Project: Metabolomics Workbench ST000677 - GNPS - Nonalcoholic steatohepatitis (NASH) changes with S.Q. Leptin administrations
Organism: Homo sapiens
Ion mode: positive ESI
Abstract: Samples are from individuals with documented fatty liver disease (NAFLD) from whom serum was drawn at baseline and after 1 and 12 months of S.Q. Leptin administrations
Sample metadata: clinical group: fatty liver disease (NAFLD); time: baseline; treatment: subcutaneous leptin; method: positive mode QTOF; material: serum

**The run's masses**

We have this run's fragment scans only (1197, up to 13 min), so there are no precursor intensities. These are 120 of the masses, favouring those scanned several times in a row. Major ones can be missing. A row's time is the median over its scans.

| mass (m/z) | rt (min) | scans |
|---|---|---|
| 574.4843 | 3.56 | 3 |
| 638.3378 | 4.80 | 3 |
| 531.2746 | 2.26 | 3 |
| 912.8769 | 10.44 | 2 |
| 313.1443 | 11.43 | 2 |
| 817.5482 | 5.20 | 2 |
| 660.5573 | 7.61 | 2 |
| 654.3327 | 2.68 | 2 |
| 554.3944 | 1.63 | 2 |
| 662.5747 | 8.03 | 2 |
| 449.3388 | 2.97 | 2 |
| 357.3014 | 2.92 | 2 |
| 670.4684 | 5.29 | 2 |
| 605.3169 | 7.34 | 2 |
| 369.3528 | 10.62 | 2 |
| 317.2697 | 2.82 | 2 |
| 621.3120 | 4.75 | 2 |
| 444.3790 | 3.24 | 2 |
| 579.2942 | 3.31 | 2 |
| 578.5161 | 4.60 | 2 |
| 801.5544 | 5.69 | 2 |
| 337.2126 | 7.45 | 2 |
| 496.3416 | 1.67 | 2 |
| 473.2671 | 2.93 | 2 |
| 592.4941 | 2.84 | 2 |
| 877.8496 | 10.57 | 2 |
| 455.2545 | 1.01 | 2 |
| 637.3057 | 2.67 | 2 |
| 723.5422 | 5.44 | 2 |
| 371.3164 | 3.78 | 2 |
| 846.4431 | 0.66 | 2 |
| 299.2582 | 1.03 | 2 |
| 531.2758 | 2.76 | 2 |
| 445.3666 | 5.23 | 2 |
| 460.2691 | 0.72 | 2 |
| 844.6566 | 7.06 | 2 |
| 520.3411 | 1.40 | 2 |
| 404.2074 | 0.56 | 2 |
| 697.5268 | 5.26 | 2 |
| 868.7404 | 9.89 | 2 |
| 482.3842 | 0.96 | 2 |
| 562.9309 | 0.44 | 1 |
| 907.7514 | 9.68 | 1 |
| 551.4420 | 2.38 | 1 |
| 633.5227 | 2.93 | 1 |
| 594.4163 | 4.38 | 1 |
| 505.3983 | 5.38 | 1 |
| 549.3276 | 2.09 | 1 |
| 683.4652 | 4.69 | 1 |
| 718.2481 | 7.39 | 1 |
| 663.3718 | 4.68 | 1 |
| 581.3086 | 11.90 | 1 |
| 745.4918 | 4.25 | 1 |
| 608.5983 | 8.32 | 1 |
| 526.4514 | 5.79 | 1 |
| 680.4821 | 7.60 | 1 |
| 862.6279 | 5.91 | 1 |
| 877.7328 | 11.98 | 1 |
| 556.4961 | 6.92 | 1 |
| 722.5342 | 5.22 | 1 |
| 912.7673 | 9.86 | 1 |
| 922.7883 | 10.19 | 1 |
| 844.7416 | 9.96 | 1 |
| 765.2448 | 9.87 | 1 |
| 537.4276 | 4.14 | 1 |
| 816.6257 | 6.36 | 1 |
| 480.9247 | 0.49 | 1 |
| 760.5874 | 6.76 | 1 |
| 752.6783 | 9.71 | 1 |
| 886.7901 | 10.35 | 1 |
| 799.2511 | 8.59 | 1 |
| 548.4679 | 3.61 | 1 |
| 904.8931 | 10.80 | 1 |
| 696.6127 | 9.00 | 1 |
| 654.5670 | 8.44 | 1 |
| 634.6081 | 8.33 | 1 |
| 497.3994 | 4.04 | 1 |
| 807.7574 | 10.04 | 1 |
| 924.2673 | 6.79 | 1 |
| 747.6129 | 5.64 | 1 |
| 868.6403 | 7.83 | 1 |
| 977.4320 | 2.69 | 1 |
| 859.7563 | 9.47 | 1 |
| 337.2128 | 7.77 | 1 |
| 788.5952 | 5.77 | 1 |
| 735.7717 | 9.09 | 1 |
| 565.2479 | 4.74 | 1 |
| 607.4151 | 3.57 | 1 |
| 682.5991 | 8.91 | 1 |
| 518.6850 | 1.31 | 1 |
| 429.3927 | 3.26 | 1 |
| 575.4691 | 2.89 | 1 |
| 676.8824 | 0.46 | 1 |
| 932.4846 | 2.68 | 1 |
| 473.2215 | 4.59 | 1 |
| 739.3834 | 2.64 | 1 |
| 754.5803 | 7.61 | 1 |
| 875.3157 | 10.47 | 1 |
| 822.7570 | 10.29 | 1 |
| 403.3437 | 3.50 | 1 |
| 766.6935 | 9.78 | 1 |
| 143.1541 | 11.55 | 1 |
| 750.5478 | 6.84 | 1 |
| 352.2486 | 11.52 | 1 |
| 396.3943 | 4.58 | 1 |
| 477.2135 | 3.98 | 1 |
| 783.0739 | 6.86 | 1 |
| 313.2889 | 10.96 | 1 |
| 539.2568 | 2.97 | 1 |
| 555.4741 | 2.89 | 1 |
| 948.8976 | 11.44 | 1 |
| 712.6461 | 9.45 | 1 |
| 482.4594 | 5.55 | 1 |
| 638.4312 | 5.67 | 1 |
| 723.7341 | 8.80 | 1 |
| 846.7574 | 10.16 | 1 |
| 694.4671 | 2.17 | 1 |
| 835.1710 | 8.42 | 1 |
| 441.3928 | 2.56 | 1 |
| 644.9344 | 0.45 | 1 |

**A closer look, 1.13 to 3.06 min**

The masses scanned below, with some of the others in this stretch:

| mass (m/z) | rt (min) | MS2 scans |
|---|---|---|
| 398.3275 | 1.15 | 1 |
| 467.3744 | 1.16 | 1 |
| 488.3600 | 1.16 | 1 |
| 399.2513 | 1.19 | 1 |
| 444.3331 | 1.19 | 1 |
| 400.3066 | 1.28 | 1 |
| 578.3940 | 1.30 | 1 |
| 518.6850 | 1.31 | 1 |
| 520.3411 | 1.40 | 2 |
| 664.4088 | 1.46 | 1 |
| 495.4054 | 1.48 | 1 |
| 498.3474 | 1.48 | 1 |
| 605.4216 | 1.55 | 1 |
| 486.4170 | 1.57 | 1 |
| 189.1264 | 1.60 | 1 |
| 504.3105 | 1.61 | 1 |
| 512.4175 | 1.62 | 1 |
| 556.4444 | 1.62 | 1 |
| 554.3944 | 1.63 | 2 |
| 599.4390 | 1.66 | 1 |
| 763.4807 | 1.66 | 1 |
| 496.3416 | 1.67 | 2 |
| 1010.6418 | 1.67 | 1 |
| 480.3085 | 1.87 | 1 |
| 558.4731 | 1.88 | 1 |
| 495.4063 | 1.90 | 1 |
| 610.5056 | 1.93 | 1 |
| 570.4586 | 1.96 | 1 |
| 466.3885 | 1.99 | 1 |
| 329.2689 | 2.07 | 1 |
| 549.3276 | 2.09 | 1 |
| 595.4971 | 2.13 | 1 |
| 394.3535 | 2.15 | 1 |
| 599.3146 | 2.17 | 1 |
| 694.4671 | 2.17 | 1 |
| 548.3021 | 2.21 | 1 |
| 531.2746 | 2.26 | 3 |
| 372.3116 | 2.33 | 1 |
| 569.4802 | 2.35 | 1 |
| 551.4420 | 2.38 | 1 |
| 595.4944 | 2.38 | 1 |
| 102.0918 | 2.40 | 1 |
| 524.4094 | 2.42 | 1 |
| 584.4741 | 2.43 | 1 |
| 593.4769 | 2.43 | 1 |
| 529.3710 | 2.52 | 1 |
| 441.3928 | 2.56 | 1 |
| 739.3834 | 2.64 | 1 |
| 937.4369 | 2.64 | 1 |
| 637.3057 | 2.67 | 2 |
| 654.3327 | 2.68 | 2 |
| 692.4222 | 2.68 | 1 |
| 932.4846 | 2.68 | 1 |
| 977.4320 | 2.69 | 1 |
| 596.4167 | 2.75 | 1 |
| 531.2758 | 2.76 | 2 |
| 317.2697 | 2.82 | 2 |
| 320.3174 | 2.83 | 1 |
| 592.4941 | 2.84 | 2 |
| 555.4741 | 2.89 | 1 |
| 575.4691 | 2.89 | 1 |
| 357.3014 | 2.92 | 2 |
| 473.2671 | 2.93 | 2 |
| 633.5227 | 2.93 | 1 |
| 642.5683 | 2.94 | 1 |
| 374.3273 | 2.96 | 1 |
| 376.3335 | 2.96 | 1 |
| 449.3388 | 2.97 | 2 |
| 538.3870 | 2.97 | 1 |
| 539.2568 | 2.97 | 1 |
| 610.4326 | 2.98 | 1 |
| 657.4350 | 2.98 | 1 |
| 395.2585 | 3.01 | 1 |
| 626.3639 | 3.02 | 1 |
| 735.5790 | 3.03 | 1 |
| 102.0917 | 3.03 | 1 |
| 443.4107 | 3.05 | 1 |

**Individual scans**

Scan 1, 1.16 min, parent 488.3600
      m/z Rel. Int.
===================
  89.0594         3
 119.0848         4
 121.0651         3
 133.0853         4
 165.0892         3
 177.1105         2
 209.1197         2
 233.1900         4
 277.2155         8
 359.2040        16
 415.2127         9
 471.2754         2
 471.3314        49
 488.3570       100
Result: Best ion formula, uncertain: C26H50NO7+. The call may need more than this one scan.
Candidates for C26H46O7 [M+NH4]+, with the chance of each:
CC(C)(C)CC(C)(C)c1ccc(OCCOCCOCCOCCOCCOCCO)cc1, p=32%
not listed, p=68%
Peak assignments:
488.3570 C26H50NO7+ (precursor)
471.3314 C26H47O7+ loss of NH3
233.1900 C16H25O+
121.0651 C8H9O+
119.0848 C9H11+

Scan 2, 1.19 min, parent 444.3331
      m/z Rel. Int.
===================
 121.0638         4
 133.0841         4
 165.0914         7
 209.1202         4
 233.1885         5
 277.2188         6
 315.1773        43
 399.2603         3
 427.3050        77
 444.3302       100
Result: Best ion formula, uncertain: C24H46NO6+. The call may need more than this one scan.
Candidates for C24H42O6 [M+NH4]+, with the chance of each:
CC(C)(C)CC(C)(C)c1ccc(OCCOCCOCCOCCOCCO)cc1, p=39%
not listed, p=61%
Peak assignments:
444.3302 C24H46NO6+ (precursor)
427.3050 C24H43O6+ loss of NH3
165.0914 C10H13O2+

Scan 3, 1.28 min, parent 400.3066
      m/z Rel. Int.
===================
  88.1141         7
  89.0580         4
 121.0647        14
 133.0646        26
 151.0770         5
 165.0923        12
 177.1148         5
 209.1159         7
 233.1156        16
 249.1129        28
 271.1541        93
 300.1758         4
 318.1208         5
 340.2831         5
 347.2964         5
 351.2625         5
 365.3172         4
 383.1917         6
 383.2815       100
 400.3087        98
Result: Tentatively Triton X-45(n=4), CC(C)(C)CC(C)(C)c1ccc(OCCOCCOCCOCCO)cc1 (C22H38O5, [M+NH4]+).
Candidates for C22H38O5 [M+NH4]+, with the chance of each:
Triton X-45(n=4), CC(C)(C)CC(C)(C)c1ccc(OCCOCCOCCOCCO)cc1, p=54%
CCCCCC(C)(C)c1ccc(OCCOCCOCCOCCO)cc1, p=3%
not listed, p=43%
Peak assignments:
400.3087 C22H42NO5+ (precursor)
383.2815 C22H39O5+ loss of NH3
340.2831 C20H38NO3+ loss of C2H4O2
271.1541 C14H23O5+
133.0646 C9H9O+
121.0647 C8H9O+

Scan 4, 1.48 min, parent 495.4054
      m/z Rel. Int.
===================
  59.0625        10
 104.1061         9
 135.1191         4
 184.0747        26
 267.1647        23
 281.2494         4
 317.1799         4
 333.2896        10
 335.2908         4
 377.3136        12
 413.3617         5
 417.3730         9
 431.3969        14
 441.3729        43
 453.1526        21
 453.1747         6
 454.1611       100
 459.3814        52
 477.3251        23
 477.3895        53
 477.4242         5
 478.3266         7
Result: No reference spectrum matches. No confident formula. Losses from the precursor: 2 H2O to 459.3814, 3 H2O to 441.3729. Small ions: 104.1061 C5H14NO+.

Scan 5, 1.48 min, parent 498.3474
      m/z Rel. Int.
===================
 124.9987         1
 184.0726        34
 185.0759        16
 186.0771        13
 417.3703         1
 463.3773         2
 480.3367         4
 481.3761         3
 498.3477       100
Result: Best ion formula, uncertain: C24H51NO7P+. Likely class: Glycerophospholipids. The selected precursor is its M+2 isotope peak.

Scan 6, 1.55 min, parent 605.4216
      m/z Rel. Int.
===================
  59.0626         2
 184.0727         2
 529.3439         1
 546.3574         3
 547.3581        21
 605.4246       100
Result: Best ion formula, uncertain: C30H62NaO10+. Another ion of the same compound would help confirm this.

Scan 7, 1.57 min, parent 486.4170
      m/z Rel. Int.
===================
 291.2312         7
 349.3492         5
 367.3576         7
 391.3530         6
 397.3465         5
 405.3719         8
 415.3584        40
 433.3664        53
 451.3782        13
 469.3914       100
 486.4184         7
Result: Formula only (level 4): C28H52O5, [M+NH4]+.
Peak assignments:
486.4184 C28H56NO5+ (precursor)
469.3914 C28H53O5+ loss of NH3
451.3782 C28H51O4+ loss of H2O + NH3
433.3664 C28H49O3+ loss of 2 H2O + NH3
415.3584 C28H47O2+
405.3719 C27H49O2+
397.3465 C28H45O+
367.3576 C24H47O2+

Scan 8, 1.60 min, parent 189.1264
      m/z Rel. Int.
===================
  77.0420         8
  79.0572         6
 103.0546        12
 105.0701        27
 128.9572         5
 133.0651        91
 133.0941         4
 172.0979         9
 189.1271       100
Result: Composition C13H17O+; not identified further.
Candidates for C13H16O [M+H]+, with the chance of each:
1-(4-ethylphenyl)-3-methylbut-2-en-1-one, CCc1ccc(C(=O)C=C(C)C)cc1, p=12%
not listed, p=88%
Peak assignments:
189.1271 C13H17O+ (precursor)
133.0651 C9H9O+ loss of C4H8
105.0701 C8H9+ loss of C5H8O
103.0546 C8H7+ loss of C5H10O

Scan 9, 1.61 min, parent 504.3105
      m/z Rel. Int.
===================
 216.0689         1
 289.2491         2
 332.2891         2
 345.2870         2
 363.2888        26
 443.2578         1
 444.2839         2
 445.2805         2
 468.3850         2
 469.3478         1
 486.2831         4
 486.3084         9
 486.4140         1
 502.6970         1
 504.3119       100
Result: Level 3: LPE 20:3 | C25H46NO7P | [M+H]+.
Peak assignments:
504.3119 C25H47NO7P+ (precursor)
443.2578 C23H40O6P+ loss of C2H7NO
363.2888 C23H39O3+

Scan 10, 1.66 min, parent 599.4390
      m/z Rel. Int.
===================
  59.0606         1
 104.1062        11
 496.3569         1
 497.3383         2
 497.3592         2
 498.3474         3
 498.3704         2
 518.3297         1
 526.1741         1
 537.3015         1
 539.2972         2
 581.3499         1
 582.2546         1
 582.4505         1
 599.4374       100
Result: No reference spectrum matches. No confident formula. Small ions: 104.1062 C5H14NO+, 59.0606 C2H7N2+. Often a marker: 104.1062 (choline); isomers are possible.

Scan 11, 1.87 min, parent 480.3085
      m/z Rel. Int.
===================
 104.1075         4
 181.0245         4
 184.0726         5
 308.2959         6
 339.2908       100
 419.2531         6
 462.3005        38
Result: Composition C23H47NO7P+; not identified further. Likely class: Glycerophospholipids.
Peak assignments:
462.3005 C23H45NO6P+ loss of H2O
339.2908 C21H39O3+
308.2959 C20H38NO+
184.0726 C5H15NO4P+
104.1075 C5H14NO+

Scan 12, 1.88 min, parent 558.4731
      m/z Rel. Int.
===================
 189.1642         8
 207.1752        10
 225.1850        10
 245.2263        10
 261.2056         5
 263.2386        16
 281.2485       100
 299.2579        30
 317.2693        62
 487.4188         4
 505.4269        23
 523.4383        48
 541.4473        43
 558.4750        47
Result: Best ion formula, uncertain: C32H64NO6+.
Peak assignments:
558.4750 C32H64NO6+ (precursor)
541.4473 C32H61O6+ loss of NH3
523.4383 C32H59O5+ loss of H2O + NH3
505.4269 C32H57O4+ loss of 2 H2O + NH3
317.2693 C18H37O4+
299.2579 C18H35O3+
281.2485 C18H33O2+
263.2386 C18H31O+
261.2056 C14H29O4+
245.2263 C18H29+
225.1850 C14H25O2+
207.1752 C14H23O+
189.1642 C14H21+

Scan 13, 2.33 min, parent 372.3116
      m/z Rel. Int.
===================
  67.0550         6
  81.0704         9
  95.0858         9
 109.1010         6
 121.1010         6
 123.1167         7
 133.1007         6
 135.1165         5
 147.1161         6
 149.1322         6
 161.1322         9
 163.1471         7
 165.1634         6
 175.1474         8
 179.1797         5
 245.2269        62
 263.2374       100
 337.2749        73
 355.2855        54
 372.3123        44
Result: [M+NH4]+ of MG 18:2, C21H38O4.
Peak assignments:
372.3123 C21H42NO4+ (precursor)
355.2855 C21H39O4+ loss of NH3
337.2749 C21H37O3+ loss of H2O + NH3
263.2374 C18H31O+
245.2269 C18H29+
179.1797 C13H23+
175.1474 C13H19+
165.1634 C12H21+
161.1322 C12H17+
149.1322 C11H17+
147.1161 C11H15+
135.1165 C10H15+
133.1007 C10H13+
123.1167 C9H15+
121.1010 C9H13+
109.1010 C8H13+
95.0858 C7H11+
81.0704 C6H9+
67.0550 C5H7+

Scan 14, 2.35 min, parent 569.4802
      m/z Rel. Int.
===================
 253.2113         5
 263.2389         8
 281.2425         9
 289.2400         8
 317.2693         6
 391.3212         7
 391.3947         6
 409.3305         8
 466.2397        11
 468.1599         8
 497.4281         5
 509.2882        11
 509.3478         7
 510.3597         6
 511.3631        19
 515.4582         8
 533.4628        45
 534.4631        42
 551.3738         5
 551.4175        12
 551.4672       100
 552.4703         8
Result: Best ion formula, uncertain: C34H65O6+.
Peak assignments:
551.4672 C34H63O5+ loss of H2O
534.4631 C34H62O4+•
409.3305 C25H45O4+
391.3947 C27H51O+
317.2693 C18H37O4+
263.2389 C18H31O+

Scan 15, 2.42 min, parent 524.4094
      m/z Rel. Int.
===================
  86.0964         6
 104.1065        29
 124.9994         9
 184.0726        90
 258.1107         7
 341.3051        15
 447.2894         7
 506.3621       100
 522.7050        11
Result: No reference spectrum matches. No confident formula. Small ions: 104.1065 C5H14NO+, 86.0964 C5H12N+. Often a marker: 104.1065 (choline); isomers are possible.

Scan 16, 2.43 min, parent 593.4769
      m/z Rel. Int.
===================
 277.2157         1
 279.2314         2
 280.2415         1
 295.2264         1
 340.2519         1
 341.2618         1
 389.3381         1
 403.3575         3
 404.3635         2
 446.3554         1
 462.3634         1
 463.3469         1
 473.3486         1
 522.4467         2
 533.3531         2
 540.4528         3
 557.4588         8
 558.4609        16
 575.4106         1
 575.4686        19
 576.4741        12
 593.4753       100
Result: Composition C36H65O6+; not identified further. Likely class: Fatty Acyls.
Peak assignments:
593.4753 C36H65O6+ (precursor)
576.4741 C36H64O5+•
575.4686 C36H63O5+ loss of H2O
557.4588 C36H61O4+ loss of 2 H2O
540.4528 C36H60O3+•
403.3575 C27H47O2+
295.2264 C18H31O3+
279.2314 C18H31O2+
277.2157 C18H29O2+

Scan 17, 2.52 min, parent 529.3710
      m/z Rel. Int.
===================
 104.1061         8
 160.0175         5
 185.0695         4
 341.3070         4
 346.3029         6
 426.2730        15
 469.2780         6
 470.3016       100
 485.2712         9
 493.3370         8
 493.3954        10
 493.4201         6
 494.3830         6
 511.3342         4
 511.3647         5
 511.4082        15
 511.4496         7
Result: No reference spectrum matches. No confident formula. Losses from the precursor: HCl to 493.3954. Small ions: 104.1061 C5H14NO+.

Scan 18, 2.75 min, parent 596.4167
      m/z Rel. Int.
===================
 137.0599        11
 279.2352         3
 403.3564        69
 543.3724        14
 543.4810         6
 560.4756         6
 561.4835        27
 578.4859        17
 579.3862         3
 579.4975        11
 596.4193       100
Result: Ion C33H58NO8+, likely [M+NH4]+ of C33H54O8; structure open.
Peak assignments:
596.4193 C33H58NO8+ (precursor)
579.3862 C33H55O8+ loss of NH3
403.3564 C27H47O2+
137.0599 C8H9O2+

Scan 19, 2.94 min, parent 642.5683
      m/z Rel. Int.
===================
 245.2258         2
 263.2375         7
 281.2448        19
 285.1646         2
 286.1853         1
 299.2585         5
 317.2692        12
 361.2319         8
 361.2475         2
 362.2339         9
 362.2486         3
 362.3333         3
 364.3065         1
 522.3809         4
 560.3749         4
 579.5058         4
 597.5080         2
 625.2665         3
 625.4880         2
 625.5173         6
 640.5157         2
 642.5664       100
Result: Best ion formula, uncertain: C38H76NO6+.

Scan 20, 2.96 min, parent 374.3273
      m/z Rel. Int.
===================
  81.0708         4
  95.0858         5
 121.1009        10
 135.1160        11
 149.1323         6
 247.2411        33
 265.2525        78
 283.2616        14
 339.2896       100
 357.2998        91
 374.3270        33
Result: [M+NH4]+ of MG 18:1, C21H40O4.
Peak assignments:
374.3270 C21H44NO4+ (precursor)
357.2998 C21H41O4+ loss of NH3
339.2896 C21H39O3+ loss of H2O + NH3
283.2616 C18H35O2+ loss of C3H9NO2
265.2525 C18H33O+
247.2411 C18H31+
149.1323 C11H17+
135.1160 C10H15+
121.1009 C9H13+
95.0858 C7H11+
81.0708 C6H9+

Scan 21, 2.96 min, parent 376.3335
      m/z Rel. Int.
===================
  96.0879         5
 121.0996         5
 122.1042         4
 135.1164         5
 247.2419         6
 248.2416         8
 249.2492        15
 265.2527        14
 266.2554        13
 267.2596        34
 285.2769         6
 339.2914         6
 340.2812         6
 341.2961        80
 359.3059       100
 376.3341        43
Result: Best ion formula, uncertain: C21H44NO4+. The selected precursor is its M+2 isotope peak.

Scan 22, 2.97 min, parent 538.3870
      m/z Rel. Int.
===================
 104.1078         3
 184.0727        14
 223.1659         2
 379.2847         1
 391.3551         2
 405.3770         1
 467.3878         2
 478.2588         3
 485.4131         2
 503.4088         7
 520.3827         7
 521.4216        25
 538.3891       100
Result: [M+H]+ of LPC 19:0, C27H56NO7P (rule-based lipid annotation).
Peak assignments:
538.3891 C27H57NO7P+ (precursor)
467.3878 C25H56O5P+ loss of C2HNO2
391.3551 C26H47O2+
184.0727 C5H15NO4P+
104.1078 C5H14NO+

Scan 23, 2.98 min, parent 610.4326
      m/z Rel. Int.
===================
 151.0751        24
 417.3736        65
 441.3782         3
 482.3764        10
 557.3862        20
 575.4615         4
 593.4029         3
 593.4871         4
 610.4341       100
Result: Ion C34H60NO8+, likely [M+NH4]+ of C34H56O8; structure open. Likely class: Prenol lipids.
Candidates for C34H56O8 [M+NH4]+, with the chance of each:
Cc1c(OC2OC(C(=O)O)C(O)C(O)C2O)cc2c(c1C)OC(C)(CCCC(C)CCCC(C)CCCC(C)C)CC2 (in silico), p=19%
not listed, p=81%
Peak assignments:
610.4341 C34H60NO8+ (precursor)
593.4029 C34H57O8+ loss of NH3
557.3862 C34H53O6+ loss of 2 H2O + NH3
482.3764 C32H50O3+•
417.3736 C28H49O2+
151.0751 C9H11O2+

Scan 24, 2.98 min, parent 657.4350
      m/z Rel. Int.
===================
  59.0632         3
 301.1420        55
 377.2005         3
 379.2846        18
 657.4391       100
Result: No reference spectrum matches. Tentative formulas, best first: C37H62NaO8+, score 0.19.

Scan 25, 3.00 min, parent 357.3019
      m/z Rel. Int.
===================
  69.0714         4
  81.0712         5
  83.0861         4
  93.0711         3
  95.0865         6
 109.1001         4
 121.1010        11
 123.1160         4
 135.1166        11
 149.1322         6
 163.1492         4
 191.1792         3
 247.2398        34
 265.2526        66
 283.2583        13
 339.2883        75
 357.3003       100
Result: Appears at about the same time as scan 20, and together they fit one molecule, C21H40O4, as [M+NH4]+ there and [M+H]+ here. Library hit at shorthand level: MG 18:1 | C21H40O4 | [M+H]+. Double-bond position and branching are not determined. Compound class: monoacylglycerol.
Peak assignments:
357.3003 C21H41O4+ (precursor)
339.2883 C21H39O3+ loss of H2O
265.2526 C18H33O+ loss of C3H8O3
191.1792 C14H23+
163.1492 C12H19+
149.1322 C11H17+
135.1166 C10H15+
123.1160 C9H15+
121.1010 C9H13+
95.0865 C7H11+
83.0861 C6H11+

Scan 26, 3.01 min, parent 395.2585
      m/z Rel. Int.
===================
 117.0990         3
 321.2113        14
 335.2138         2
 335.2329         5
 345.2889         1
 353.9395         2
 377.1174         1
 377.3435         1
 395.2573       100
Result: Appears at about the same time as scan 20, and the two masses fit one molecule, C21H40O4, as [M+NH4]+ there and [M+K]+ here. From this scan alone: Ion C24H36NaO3+, likely [M+Na]+ of C24H36O3; structure open.

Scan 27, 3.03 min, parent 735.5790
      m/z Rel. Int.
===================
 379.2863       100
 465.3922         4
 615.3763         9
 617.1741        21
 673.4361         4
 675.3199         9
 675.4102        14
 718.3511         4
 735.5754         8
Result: Elutes with scan 20, and the two masses fit one molecule, C21H40O4, as [M+NH4]+ there and [2M+Na]+ here. Probably MG 18:1, C21H40O4, as [2M+Na]+. Another ion of the same compound would help confirm this.
Peak assignments:
735.5754 C42H80NaO8+ (precursor)
379.2863 C23H39O4+

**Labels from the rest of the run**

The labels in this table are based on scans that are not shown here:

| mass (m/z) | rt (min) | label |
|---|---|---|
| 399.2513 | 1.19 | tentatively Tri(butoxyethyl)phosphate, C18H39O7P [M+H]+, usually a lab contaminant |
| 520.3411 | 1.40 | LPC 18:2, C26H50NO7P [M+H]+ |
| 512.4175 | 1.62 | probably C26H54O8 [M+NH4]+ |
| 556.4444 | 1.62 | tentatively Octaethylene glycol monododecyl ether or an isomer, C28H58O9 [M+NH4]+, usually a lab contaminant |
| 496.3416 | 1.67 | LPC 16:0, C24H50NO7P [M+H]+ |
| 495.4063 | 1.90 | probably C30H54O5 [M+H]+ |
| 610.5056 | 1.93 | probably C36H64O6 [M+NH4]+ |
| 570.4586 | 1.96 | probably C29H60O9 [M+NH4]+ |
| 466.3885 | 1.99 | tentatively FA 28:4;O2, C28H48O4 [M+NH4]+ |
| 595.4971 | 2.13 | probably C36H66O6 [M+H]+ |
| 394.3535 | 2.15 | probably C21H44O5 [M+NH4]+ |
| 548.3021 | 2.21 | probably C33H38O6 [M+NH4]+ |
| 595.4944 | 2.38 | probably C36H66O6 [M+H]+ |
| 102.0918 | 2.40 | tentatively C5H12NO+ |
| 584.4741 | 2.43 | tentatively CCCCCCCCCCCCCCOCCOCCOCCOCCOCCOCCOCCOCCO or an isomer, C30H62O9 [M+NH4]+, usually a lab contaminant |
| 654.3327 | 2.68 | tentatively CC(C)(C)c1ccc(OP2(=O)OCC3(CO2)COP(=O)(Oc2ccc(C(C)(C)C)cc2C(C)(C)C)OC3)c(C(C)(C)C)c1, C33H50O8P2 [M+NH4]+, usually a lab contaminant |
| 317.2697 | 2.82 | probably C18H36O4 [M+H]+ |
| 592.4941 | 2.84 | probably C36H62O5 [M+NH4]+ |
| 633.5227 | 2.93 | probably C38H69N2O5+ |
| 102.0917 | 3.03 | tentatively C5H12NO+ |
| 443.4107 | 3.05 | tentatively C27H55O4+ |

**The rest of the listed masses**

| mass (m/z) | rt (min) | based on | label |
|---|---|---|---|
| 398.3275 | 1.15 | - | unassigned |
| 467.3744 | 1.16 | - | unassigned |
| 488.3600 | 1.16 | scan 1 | tentatively C26H50NO7+ |
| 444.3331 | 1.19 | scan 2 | tentatively C24H46NO6+ |
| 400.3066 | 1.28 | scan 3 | tentatively Triton X-45(n=4), C22H38O5 [M+NH4]+, usually a lab contaminant |
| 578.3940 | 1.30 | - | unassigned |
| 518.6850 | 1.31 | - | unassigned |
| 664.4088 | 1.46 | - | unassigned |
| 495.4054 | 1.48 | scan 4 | unassigned |
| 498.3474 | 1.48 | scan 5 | perhaps an isotope peak of C24H51NO7P+ |
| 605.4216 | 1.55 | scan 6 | tentatively C30H62NaO10+ |
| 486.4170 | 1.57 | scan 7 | probably C28H52O5 [M+NH4]+ |
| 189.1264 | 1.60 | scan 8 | C13H17O+ |
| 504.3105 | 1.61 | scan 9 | LPE 20:3, C25H46NO7P [M+H]+ |
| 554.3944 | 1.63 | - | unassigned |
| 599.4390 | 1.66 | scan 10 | unassigned |
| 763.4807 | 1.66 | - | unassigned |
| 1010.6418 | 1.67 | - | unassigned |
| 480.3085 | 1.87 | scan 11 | C23H47NO7P+ |
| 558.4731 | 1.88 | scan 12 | tentatively C32H64NO6+ |
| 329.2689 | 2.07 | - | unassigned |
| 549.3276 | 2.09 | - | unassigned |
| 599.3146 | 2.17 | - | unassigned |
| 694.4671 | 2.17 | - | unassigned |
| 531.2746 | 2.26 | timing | probably [M+H]+ of the molecule that gives 548.3021 (C33H38O6) |
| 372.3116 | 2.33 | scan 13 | MG 18:2, C21H38O4 [M+NH4]+ |
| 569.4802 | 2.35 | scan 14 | tentatively C34H65O6+ |
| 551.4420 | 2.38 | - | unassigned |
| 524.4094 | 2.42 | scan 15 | unassigned |
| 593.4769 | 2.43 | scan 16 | C36H65O6+ |
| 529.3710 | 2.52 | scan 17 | unassigned |
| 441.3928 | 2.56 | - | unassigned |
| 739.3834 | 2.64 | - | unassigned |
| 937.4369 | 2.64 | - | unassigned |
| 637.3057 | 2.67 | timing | probably [M+H]+ of the molecule that gives 654.3327 (C33H50O8P2), usually a lab contaminant |
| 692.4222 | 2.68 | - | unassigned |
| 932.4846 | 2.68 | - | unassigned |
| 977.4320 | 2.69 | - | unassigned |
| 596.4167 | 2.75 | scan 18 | probably C33H54O8 [M+NH4]+ |
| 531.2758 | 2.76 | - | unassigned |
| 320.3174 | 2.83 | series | likely an ethoxylated polymer, in a series with steps of C2H4O |
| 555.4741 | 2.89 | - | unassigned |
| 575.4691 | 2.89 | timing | probably [M+H]+ of the molecule that gives 592.4941 (C36H62O5) |
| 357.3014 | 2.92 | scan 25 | putatively MG 18:1, C21H40O4 [M+H]+ |
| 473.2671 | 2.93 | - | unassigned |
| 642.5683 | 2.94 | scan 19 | tentatively C38H76NO6+ |
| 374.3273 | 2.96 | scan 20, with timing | probably [M+NH4]+ of the molecule that gives 357.3014 (putatively MG 18:1) |
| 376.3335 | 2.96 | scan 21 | perhaps an isotope peak of C21H44NO4+ |
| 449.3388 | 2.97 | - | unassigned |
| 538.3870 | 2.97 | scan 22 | LPC 19:0, C27H56NO7P [M+H]+ |
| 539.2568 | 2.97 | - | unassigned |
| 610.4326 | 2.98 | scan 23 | probably C34H56O8 [M+NH4]+ |
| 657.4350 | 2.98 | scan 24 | unassigned |
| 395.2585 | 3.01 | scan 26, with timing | probably C24H36O3 [M+Na]+, though it may just be [M+K]+ of the molecule that gives 735.5790 (likely MG 18:1) |
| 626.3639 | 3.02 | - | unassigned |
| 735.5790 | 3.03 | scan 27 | likely MG 18:1, C21H40O4 [2M+Na]+ |

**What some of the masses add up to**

- At 2.21 min, 2 masses probably come from one molecule, C33H38O6: 548.3021 [M+NH4]+ and 531.2746 [M+H]+.
- At 2.68 min, 2 masses probably come from one molecule, tentatively CC(C)(C)c1ccc(OP2(=O)OCC3(CO2)COP(=O)(Oc2ccc(C(C)(C)C)cc2C(C)(C)C)OC3)c(C(C)(C)C)c1 (C33H50O8P2), usually a lab contaminant: 654.3327 [M+NH4]+ and 637.3057 [M+H]+.
- At 2.84 min, 2 masses probably come from one molecule, C36H62O5: 592.4941 [M+NH4]+ and 575.4691 [M+H]+.
- At 2.92 min, 2 masses probably come from one molecule, putatively MG 18:1 (C21H40O4): 357.3014 [M+H]+ and 374.3273 [M+NH4]+.